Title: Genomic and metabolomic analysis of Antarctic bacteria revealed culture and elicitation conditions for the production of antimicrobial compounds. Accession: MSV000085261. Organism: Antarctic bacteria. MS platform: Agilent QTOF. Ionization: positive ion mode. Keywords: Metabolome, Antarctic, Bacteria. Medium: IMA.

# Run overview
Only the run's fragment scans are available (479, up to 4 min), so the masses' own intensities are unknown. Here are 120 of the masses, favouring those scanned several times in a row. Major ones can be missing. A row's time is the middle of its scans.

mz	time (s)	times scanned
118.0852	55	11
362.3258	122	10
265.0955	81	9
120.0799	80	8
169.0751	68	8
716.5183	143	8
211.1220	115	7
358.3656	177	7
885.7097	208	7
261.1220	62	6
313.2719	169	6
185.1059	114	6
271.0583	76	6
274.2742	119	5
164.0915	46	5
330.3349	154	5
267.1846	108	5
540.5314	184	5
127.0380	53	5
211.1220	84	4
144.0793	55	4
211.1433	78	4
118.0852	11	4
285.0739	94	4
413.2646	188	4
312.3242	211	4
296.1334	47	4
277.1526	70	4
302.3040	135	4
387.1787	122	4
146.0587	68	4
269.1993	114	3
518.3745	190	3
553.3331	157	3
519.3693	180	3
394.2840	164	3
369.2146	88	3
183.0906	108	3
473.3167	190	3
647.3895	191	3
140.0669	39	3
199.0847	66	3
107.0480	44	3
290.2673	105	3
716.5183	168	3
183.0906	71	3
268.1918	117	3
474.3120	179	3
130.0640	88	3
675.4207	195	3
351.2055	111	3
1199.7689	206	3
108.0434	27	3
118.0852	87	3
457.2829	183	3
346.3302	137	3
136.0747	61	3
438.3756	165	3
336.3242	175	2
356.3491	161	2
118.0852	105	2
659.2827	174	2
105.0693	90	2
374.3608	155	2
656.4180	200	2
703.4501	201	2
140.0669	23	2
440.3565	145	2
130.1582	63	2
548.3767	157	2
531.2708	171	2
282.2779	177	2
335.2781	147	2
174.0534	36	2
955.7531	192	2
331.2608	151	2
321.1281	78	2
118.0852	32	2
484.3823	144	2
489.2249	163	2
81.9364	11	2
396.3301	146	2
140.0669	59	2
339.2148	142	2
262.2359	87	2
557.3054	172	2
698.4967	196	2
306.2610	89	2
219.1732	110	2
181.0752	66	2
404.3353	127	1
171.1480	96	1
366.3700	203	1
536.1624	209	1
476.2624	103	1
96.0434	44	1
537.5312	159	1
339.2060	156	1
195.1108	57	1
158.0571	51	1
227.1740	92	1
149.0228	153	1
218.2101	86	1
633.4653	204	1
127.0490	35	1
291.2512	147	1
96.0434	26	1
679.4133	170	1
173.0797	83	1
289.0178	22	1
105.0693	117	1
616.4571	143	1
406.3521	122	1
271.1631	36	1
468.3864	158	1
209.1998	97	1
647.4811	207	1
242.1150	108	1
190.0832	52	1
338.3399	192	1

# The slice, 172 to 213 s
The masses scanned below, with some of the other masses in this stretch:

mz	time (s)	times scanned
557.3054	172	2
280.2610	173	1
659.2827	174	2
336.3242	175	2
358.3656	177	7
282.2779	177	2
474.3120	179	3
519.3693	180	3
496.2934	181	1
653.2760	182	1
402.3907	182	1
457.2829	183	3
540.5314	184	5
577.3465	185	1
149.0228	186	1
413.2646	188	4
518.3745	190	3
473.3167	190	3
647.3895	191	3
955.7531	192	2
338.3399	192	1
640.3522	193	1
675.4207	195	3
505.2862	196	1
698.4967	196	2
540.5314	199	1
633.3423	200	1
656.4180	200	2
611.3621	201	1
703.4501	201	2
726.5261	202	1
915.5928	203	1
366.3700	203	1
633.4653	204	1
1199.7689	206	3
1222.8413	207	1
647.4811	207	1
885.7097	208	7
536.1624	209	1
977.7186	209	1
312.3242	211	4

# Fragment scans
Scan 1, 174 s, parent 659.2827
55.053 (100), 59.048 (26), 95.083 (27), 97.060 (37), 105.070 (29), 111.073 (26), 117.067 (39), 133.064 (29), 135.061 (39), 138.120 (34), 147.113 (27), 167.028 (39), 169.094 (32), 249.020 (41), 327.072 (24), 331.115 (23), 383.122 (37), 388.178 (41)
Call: By mass alone: 59.048 C3H7O+, 55.053 C4H7+.

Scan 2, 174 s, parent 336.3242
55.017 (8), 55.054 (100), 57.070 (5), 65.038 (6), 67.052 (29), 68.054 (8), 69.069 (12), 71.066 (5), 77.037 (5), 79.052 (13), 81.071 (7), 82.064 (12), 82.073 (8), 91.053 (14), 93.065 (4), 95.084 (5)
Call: A weak lead: FA 22:2 amide, C22H41NO, [M+H]+.
Peak formulas, by exact mass: 95.084 C7H11+; 91.053 C7H7+; 82.064 C5H8N+; 81.071 C6H9+; 79.052 C6H7+; 77.037 C6H5+; 69.069 C5H9+; 65.038 C5H5+; 57.070 C4H9+; 55.054 C4H7+; 55.017 C3H3O+

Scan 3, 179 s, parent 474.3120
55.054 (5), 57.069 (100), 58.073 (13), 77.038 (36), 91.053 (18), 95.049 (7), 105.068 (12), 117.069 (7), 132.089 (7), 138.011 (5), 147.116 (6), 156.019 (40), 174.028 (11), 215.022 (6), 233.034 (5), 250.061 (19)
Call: Tentative composition C28H45NO3P+. Likely class: Benzene and substituted derivatives.
Candidates for C28H44NO3P [M+H]+, with the chance of each: CC(C)(C)c1ccc(OP(N)(=O)Oc2ccc(C(C)(C)C)cc2C(C)(C)C)c(C(C)(C)C)c1 (in silico): 15%; something else: 85%
Peak formulas, by exact mass: 250.061 C12H13NO3P+; 233.034 C12H10O3P+; 147.116 C11H15+; 117.069 C9H9+; 105.068 C8H9+; 91.053 C7H7+; 77.038 C6H5+; 57.069 C4H9+; 55.054 C4H7+

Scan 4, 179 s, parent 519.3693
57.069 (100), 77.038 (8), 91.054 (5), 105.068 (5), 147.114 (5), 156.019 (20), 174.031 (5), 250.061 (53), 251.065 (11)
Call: By mass alone: 77.038 C6H5+, 57.069 C4H9+.

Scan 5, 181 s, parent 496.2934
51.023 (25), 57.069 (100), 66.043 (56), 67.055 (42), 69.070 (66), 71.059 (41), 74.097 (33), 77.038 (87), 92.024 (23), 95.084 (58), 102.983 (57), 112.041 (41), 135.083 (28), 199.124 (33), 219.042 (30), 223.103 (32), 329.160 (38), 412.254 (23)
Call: Tentative composition C28H44NNaO3P+. Another ion of the same compound would help confirm this.
Peak formulas, by exact mass: 77.038 C6H5+; 74.097 C4H12N+; 69.070 C5H9+; 67.055 C5H7+; 57.069 C4H9+; 51.023 C4H3+

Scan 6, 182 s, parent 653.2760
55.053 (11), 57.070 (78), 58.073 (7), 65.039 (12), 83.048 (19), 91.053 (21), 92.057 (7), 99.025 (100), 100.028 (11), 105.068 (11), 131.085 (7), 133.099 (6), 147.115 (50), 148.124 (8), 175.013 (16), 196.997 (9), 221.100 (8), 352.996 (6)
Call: By mass alone: 131.085 C10H11+, 65.039 C5H5+, 57.070 C4H9+, 55.053 C4H7+.

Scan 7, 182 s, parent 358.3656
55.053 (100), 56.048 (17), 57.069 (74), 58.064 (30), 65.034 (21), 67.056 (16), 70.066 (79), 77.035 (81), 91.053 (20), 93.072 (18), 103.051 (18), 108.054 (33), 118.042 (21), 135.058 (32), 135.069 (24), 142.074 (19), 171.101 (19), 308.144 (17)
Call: Tentative composition C22H48NO2+.

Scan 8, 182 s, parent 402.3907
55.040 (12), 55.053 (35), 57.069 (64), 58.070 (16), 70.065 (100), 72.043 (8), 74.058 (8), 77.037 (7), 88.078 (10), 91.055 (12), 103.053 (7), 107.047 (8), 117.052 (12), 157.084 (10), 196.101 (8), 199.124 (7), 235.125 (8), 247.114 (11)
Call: By mass alone: 72.043 C3H6NO+, 70.065 C4H8N+, 57.069 C4H9+, 55.053 C4H7+. Commonly read as 70.065 (proline immonium), though other structures fit. Candidate ion formulas, none certain: C24H52NO3+, score 0.23.

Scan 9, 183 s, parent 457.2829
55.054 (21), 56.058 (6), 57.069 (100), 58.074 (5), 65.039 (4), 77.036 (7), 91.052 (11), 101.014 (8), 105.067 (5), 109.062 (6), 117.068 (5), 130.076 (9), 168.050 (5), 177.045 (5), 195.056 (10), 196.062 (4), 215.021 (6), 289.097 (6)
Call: C28H42O3P+; most likely C28H41O3P as [M+H]+. No structure assigned. Likely class: Benzene and substituted derivatives.
Peak formulas, by exact mass: 289.097 C16H18O3P+; 91.052 C7H7+; 65.039 C5H5+; 57.069 C4H9+; 55.054 C4H7+

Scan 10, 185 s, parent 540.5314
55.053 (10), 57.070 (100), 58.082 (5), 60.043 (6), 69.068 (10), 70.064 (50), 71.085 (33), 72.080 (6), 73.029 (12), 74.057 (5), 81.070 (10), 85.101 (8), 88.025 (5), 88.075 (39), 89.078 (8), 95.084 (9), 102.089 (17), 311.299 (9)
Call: Candidate ion formulas, none certain: C34H70NO3+, score 0.72. The first would be C34H69NO3 as [M+H]+. If C34H70NO3+: peaks explained: 95.084 C7H11+, 88.075 C4H10NO+, 85.101 C6H13+, 81.070 C6H9+, 73.029 C3H5O2+, 72.080 C4H10N+, 71.085 C5H11+, 70.064 C4H8N+, 69.068 C5H9+, 60.043 C2H6NO+, 57.070 C4H9+, 55.053 C4H7+.

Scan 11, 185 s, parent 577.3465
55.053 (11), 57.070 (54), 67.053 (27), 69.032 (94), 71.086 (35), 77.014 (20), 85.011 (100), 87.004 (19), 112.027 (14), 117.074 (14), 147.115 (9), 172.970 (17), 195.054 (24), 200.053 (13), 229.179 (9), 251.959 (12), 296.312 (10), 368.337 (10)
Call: By mass alone: 71.086 C5H11+, 57.070 C4H9+, 55.053 C4H7+.

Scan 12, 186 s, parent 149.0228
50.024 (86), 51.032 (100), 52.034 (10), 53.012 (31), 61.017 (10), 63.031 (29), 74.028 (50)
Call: Tentative composition C8H5O3+. Much of the strong signal is not assigned to this ion.

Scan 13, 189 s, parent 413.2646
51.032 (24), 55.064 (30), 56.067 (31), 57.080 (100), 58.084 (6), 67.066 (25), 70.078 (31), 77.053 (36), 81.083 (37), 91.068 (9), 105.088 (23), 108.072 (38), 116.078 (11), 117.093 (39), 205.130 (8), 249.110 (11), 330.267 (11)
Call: Tentative composition C24H38NaO4+. This scan alone may not settle the call. Much of the strong signal is not assigned to this ion.

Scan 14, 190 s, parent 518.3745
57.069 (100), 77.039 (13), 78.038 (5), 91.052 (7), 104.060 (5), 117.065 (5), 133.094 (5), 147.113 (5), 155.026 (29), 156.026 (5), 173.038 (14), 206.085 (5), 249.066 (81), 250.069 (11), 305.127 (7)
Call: C31H53NO3P+; most likely C31H49O3P as [M+NH4]+. No structure assigned. Likely class: Benzene and substituted derivatives.
Peak formulas, by exact mass: 305.127 C17H22O3P+; 249.066 C13H14O3P+; 77.039 C6H5+; 57.069 C4H9+

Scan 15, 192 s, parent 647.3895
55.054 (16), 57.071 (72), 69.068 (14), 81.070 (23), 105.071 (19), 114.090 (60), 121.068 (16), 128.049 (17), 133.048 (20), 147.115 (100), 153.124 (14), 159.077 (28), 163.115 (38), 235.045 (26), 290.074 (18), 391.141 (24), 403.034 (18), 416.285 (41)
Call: By mass alone: 81.070 C6H9+, 57.071 C4H9+, 55.054 C4H7+.

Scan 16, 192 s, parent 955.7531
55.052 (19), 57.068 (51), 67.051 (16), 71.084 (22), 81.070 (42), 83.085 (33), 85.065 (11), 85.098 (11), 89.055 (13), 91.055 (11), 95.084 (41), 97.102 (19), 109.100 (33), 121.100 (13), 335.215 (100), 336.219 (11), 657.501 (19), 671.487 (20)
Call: Tentative composition C57H104NaO9+.
Peak formulas, by exact mass: 671.487 C39H68NaO7+; 335.215 C18H32NaO4+; 109.100 C8H13+; 97.102 C7H13+; 91.055 C7H7+; 85.065 C5H9O+; 83.085 C6H11+; 81.070 C6H9+; 71.084 C5H11+; 57.068 C4H9+

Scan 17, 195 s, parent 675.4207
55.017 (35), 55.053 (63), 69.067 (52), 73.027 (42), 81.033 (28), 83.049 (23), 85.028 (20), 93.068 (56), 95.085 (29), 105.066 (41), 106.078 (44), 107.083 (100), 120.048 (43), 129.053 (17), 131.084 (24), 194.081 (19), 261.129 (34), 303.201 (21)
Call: By mass alone: 73.027 C3H5O2+, 55.053 C4H7+, 55.017 C3H3O+.

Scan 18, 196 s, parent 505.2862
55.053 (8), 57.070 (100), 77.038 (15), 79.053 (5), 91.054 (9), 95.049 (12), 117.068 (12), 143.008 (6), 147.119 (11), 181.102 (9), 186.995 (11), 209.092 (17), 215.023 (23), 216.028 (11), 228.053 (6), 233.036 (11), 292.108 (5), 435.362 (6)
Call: Tentative composition C29H46O3PS+.
Candidates for C29H45O3PS [M+H]+, with the chance of each: CSP(=O)(Oc1ccc(C(C)(C)C)cc1C(C)(C)C)Oc1ccc(C(C)(C)C)cc1C(C)(C)C (in silico): 15%; something else: 85%
Peak formulas, by exact mass: 181.102 C14H13+; 147.119 C8H19S+; 117.068 C9H9+; 91.054 C7H7+; 79.053 C6H7+; 77.038 C6H5+; 57.070 C4H9+; 55.053 C4H7+

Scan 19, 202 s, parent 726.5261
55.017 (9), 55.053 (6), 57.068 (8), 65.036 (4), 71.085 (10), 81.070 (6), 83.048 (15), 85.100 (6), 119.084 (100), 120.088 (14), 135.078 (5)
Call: By mass alone: 85.100 C6H13+, 81.070 C6H9+, 71.085 C5H11+, 55.053 C4H7+, 55.017 C3H3O+.

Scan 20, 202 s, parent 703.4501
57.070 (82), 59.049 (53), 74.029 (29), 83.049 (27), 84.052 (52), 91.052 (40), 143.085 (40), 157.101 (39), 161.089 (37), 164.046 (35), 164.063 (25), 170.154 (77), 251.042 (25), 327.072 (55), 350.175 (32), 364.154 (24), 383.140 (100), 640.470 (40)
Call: By mass alone: 157.101 C12H13+, 143.085 C11H11+, 59.049 C3H7O+, 57.070 C4H9+.

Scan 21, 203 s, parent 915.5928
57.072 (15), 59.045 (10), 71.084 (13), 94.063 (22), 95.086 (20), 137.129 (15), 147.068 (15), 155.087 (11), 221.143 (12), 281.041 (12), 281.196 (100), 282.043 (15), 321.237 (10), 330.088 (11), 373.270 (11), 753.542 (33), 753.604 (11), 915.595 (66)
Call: Precursor loses C6H10O5 to 753.542. By mass alone: 95.086 C7H11+, 71.084 C5H11+.

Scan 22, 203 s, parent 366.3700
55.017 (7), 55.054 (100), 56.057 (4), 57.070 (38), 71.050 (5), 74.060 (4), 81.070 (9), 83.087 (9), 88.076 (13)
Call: Candidate ion formulas, none certain: C24H48NO+, score 0.76. The first would be C24H47NO as [M+H]+. If C24H48NO+: fragment formulas: 88.076 C4H10NO+, 83.087 C6H11+, 81.070 C6H9+, 74.060 C3H8NO+, 71.050 C4H7O+, 57.070 C4H9+, 55.054 C4H7+, 55.017 C3H3O+.

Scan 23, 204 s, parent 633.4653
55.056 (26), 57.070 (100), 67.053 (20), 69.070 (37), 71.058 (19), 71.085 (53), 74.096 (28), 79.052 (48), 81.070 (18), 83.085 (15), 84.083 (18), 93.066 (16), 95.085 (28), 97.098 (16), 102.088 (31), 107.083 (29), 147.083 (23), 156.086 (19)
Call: By mass alone: 83.085 C6H11+, 81.070 C6H9+, 74.096 C4H12N+, 71.085 C5H11+, 69.070 C5H9+, 57.070 C4H9+.

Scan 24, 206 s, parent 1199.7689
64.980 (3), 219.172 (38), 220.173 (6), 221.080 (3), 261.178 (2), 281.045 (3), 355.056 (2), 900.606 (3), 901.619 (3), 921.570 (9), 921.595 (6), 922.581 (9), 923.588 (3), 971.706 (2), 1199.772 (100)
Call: [M+Na]+ of C73H108O12, probably Antioxidant 1010, CC(C)(C)c1cc(CCC(=O)OCC(COC(=O)CCc2cc(C(C)(C)C)c(O)c(C(C)(C)C)c2)(COC(=O)CCc2cc(C(C)(C)C)c(O)c(C(C)(C)C)c2)COC(=O)CCc2cc(C(C)(C)C)c(O)c(C(C)(C)C)c2)cc(C(C)(C)C)c1O. Likely class: Carboxylic acids and derivatives.
Candidates for C73H108O12 [M+Na]+, with the chance of each: Antioxidant 1010, CC(C)(C)c1cc(CCC(=O)OCC(COC(=O)CCc2cc(C(C)(C)C)c(O)c(C(C)(C)C)c2)(COC(=O)CCc2cc(C(C)(C)C)c(O)c(C(C)(C)C)c2)COC(=O)CCc2cc(C(C)(C)C)c(O)c(C(C)(C)C)c2)cc(C(C)(C)C)c1O: 86%; something else: 14%
Peak formulas, by exact mass: 1199.772 C73H108NaO12+ (precursor); 221.080 C12H13O4+

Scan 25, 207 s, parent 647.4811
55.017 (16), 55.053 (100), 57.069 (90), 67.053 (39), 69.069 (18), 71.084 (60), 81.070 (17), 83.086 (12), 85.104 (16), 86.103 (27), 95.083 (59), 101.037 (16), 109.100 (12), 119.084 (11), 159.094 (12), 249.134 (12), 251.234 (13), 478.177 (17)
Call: By mass alone: 83.086 C6H11+, 81.070 C6H9+, 71.084 C5H11+, 69.069 C5H9+, 57.069 C4H9+, 55.053 C4H7+, 55.017 C3H3O+.

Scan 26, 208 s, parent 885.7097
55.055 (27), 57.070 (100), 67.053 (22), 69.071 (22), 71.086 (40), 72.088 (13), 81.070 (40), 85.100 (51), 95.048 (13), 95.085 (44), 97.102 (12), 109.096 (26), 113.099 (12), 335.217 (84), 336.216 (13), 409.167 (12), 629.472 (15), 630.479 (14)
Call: By mass alone: 97.102 C7H13+, 85.100 C6H13+, 81.070 C6H9+, 71.086 C5H11+, 69.071 C5H9+, 57.070 C4H9+, 55.055 C4H7+.

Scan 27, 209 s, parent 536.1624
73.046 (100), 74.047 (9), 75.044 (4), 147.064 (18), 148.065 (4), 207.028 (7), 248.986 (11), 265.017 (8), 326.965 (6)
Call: Likely siloxane background ion.

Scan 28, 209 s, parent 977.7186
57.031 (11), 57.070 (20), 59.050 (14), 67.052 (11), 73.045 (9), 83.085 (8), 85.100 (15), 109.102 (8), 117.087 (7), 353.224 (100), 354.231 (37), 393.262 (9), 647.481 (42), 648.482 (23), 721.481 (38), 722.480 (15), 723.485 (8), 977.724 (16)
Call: By mass alone: 109.102 C8H13+, 85.100 C6H13+, 83.085 C6H11+, 59.050 C3H7O+, 57.070 C4H9+.

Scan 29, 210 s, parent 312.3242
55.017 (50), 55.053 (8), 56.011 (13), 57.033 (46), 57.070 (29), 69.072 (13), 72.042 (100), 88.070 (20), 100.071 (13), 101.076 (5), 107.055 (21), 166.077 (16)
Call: Ion formula C20H42NO+; adduct and structure open. This scan alone may not settle the call. Much of the strong signal is not assigned to this ion.

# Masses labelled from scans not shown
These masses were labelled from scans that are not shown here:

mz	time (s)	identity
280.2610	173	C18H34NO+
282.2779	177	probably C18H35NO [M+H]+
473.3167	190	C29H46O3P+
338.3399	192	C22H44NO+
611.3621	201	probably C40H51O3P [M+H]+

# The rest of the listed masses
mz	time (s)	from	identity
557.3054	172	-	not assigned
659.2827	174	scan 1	not assigned
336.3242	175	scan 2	tentatively FA 22:2 amide, C22H41NO [M+H]+, usually a lab contaminant
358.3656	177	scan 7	tentatively C22H48NO2+
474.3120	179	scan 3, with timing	probably [M+NH4]+ of the molecule that gives 457.2829 (C28H41O3P)
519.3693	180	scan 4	not assigned
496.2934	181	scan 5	tentatively C28H44NNaO3P+
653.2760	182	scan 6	not assigned
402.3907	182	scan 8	not assigned
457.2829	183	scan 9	probably C28H41O3P [M+H]+
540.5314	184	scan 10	not assigned
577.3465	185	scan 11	not assigned
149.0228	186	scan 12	tentatively C8H5O3+ (the spectrum may be mixed)
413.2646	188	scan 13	tentatively C24H38NaO4+ (the spectrum may be mixed)
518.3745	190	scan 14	probably C31H49O3P [M+NH4]+
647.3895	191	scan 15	not assigned
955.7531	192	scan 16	tentatively C57H104NaO9+
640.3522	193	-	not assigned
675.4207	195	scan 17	not assigned
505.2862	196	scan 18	tentatively C29H46O3PS+
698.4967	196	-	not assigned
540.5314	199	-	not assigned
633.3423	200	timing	probably [M+Na]+ of the molecule that gives 611.3621 (C40H51O3P)
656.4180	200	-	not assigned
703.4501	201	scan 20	not assigned
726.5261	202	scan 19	not assigned
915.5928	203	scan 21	not assigned
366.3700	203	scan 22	not assigned
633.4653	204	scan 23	not assigned
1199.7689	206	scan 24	likely Antioxidant 1010, C73H108O12 [M+Na]+, usually a lab contaminant
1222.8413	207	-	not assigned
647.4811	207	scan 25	not assigned
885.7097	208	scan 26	not assigned
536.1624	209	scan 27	probably a siloxane background ion
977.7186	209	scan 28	not assigned
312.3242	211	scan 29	probably C20H42NO+ (the spectrum may be mixed)

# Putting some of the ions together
- At 183 s, 2 masses probably come from one molecule, C28H41O3P: 457.2829 [M+H]+ and 474.3120 [M+NH4]+.
- At 201 s, 2 masses probably come from one molecule, C40H51O3P: 611.3621 [M+H]+ and 633.3423 [M+Na]+.